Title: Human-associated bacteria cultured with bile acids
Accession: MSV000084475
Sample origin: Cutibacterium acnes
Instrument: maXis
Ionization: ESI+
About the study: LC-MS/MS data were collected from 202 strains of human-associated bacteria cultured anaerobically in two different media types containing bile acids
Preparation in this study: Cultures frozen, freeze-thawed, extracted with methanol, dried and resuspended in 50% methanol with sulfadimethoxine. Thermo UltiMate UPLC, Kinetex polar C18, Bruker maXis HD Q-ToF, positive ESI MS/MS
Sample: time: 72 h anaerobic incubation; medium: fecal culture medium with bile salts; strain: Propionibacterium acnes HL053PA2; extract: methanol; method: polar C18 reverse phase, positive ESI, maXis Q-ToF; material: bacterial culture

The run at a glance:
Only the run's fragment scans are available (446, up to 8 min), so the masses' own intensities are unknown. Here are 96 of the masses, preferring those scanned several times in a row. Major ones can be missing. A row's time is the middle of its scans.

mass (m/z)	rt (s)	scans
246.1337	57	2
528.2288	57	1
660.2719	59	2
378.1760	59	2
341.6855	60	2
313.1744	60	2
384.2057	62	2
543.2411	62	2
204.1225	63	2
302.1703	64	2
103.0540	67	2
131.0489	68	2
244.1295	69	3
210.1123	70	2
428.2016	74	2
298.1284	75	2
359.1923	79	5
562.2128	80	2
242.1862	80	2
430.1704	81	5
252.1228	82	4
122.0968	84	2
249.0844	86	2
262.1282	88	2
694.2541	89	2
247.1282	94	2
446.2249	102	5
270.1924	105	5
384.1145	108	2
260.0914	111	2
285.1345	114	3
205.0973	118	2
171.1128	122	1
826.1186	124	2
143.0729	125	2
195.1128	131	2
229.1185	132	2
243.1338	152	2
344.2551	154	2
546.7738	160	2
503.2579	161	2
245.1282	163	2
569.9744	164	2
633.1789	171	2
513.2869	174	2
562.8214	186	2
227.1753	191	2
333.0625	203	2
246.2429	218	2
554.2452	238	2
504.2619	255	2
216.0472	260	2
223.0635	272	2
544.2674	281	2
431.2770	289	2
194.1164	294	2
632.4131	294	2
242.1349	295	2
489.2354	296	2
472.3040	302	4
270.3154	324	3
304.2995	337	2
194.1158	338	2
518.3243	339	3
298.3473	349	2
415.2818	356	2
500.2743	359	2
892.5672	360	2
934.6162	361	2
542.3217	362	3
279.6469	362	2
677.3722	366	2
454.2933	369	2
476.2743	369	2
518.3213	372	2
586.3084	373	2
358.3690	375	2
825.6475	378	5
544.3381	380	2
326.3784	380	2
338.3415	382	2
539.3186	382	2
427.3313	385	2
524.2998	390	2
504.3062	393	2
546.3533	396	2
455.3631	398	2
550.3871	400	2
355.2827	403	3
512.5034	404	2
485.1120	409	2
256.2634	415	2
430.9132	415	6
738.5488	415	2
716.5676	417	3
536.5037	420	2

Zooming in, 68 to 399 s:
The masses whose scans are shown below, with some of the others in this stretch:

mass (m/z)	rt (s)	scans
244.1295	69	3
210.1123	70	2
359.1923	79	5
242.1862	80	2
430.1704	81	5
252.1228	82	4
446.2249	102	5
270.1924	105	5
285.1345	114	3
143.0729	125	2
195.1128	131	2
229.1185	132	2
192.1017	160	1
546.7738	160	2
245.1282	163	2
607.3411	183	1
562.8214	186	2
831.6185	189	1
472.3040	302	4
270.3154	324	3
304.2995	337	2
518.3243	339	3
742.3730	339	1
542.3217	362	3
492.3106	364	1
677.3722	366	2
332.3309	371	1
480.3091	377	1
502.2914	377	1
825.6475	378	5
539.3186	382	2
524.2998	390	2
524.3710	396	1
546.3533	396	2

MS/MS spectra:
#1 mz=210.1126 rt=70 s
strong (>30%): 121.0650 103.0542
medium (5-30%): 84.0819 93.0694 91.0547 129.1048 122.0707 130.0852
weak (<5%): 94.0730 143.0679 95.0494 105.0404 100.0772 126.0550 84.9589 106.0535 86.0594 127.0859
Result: Ion formula C11H16NO3+; adduct and structure open. Confidence 1.00.

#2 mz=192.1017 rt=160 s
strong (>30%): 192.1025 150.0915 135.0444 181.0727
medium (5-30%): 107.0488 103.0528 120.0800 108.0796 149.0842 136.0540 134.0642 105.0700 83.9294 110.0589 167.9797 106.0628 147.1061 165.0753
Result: Ion formula C11H14NO2+; adduct and structure open. Confidence 1.00.

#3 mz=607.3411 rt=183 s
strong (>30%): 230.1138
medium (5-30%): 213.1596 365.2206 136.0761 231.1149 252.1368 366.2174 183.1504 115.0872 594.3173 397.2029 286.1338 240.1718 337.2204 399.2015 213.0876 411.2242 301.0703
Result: Fragments with one fitting formula: 136.0761 C8H10NO+, 115.0872 C5H11N2O+. Possible markers: 136.0761 (tyrosine immonium). Candidate ion formulas, none certain: C32H51N2O7S+ 0.09.

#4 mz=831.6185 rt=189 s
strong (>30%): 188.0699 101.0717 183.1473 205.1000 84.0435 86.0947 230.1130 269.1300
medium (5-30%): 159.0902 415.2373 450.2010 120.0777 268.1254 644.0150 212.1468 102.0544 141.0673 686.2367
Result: Fragments with one fitting formula: 102.0544 C4H8NO2+, 101.0717 C4H9N2O+, 84.0435 C4H6NO+. Possible markers: 84.0435 (glutamate or glutamine fragment).

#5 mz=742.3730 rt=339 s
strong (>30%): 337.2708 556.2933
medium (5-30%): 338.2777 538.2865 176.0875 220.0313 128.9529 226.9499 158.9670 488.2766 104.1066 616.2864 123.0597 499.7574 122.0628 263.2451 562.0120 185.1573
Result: Fragments with one fitting formula: 104.1066 C5H14NO+.

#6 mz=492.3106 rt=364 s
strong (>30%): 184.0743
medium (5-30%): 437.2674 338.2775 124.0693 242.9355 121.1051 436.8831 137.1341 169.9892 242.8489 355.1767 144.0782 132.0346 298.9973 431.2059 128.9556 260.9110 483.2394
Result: Lipid: LPC 16:2 (C24H46NO7P, [M+H]+). The chain is known only by its carbons and double bonds.

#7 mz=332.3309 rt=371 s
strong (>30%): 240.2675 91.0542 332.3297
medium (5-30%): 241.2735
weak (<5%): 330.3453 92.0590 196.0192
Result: [M]+ of C23H42N: Benzyl-dimethyl-tetradecylammonium, CCCCCCCCCCCCCC[N+](C)(C)Cc1ccccc1, or an isomer much like it. Confidence 0.96. Likely class: Benzene and substituted derivatives.

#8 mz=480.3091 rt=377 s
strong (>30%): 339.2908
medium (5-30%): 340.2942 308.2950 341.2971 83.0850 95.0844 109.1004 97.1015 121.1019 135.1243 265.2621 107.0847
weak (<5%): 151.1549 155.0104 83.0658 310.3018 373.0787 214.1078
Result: [M+H]+ of LPE 18:1, C23H46NO7P (rule-based lipid annotation).

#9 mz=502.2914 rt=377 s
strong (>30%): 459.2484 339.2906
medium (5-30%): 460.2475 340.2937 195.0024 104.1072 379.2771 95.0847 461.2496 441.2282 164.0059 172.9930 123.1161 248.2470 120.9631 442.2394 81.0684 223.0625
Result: Elutes with scan 8, and together they fit one molecule, C23H46NO7P, as [M+H]+ there and [M+Na]+ here. Assigned product ions: 459.2484 C21H41NaO7P+, 339.2906 C21H39O3+, 195.0024 C3H9NaO6P+, 95.0847 C7H11+. Tentative: LPE 18:1 (C23H46NO7P, [M+Na]+). Compound class: lysophosphatidylethanolamine.

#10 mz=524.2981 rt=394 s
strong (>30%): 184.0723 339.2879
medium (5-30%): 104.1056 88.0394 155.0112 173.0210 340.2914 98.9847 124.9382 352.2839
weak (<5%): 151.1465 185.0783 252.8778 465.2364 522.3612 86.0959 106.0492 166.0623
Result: [M+H]+ of LPS 18:1, C24H46NO9P. Confidence 0.95.

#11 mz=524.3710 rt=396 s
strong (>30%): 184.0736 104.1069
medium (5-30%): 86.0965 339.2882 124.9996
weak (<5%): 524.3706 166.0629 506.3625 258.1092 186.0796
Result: Fragments are those of a lysophosphatidylcholine. Mass fits LPC 18:0, C26H54NO7P, as [M+H]+.

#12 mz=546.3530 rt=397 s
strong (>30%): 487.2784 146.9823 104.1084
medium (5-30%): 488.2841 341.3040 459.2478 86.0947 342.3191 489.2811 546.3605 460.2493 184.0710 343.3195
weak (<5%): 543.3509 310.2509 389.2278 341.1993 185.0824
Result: Appears at about the same time as scan 11, and together they fit one molecule, C26H54NO7P, as [M+H]+ there and [M+Na]+ here. So this ion is probably C26H54NNaO7P+.

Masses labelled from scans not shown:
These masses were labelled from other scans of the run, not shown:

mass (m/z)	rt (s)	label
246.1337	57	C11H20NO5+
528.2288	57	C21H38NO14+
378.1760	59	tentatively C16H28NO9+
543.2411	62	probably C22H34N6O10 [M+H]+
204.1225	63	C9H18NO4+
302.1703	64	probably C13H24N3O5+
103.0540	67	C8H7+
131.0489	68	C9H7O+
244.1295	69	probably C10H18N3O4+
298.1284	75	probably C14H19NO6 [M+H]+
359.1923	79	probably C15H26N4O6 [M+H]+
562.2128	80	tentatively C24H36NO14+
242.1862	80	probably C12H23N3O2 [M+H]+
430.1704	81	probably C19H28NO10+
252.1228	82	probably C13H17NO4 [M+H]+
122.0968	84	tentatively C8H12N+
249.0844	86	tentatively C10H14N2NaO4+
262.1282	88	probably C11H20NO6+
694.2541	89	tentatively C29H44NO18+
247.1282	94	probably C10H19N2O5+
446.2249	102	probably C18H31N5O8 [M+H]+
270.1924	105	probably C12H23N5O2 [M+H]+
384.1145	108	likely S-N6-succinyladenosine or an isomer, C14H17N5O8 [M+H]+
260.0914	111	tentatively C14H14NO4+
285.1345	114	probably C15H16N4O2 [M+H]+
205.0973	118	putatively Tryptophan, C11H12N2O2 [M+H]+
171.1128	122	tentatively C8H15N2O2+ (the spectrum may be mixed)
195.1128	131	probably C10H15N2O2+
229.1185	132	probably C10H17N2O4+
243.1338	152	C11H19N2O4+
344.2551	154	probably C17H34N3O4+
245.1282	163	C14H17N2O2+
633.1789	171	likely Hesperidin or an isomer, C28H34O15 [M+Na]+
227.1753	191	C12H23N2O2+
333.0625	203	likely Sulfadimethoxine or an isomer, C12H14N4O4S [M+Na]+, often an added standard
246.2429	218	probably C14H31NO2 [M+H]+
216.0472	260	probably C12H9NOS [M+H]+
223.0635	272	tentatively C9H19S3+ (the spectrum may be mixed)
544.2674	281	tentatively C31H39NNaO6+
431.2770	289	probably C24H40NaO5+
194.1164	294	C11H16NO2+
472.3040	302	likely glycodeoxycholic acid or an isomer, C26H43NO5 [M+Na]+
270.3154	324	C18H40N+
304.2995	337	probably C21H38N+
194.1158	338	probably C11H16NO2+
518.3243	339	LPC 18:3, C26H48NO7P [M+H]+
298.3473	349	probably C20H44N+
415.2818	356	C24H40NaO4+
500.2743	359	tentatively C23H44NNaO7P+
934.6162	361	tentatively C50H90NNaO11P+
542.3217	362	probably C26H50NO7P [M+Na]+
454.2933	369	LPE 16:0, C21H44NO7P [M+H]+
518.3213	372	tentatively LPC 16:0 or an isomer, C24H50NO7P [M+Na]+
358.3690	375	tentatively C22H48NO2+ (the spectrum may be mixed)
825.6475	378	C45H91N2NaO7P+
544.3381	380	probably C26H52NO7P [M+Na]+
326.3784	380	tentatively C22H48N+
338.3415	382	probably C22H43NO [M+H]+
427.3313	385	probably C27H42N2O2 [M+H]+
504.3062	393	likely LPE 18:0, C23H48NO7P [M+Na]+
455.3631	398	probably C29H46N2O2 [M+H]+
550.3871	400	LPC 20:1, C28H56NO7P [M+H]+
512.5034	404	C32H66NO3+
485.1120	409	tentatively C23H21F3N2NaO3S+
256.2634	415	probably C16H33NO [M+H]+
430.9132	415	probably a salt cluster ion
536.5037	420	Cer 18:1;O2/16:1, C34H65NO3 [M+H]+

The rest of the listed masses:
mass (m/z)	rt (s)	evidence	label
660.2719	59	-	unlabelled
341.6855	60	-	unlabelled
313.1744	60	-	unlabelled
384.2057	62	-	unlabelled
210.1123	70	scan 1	C11H16NO3+
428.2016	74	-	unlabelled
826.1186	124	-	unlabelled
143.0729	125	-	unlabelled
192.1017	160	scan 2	C11H14NO2+
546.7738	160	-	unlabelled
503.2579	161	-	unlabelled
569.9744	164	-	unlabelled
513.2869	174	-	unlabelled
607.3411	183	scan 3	unlabelled
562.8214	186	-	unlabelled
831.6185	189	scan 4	unlabelled
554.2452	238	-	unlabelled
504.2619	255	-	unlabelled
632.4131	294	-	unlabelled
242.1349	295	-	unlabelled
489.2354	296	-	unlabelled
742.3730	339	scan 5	unlabelled
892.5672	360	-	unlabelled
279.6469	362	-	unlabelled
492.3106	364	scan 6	LPC 16:2, C24H46NO7P [M+H]+
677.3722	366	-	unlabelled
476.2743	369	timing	probably [M+Na]+ of the molecule that gives 454.2933 (LPE 16:0)
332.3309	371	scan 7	Benzyl-dimethyl-tetradecylammonium or an isomer, C23H42N [M]+, usually a lab contaminant
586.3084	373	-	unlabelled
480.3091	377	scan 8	LPE 18:1, C23H46NO7P [M+H]+
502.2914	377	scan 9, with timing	probably [M+Na]+ of the molecule that gives 480.3091 (LPE 18:1)
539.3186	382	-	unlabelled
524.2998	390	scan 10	LPS 18:1, C24H46NO9P [M+H]+
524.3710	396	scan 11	LPC 18:0, C26H54NO7P [M+H]+
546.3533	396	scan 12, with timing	probably [M+Na]+ of the molecule that gives 524.3710 (LPC 18:0)
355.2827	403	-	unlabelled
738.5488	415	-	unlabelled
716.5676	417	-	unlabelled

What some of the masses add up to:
- At 369 s, 2 masses probably come from one molecule, LPE 16:0 (C21H44NO7P): 454.2933 [M+H]+ and 476.2743 [M+Na]+.
- At 377 s, 2 masses probably come from one molecule, LPE 18:1 (C23H46NO7P): 480.3091 [M+H]+ and 502.2914 [M+Na]+.
- At 396 s, 2 masses probably come from one molecule, LPC 18:0 (C26H54NO7P): 524.3710 [M+H]+ and 546.3533 [M+Na]+.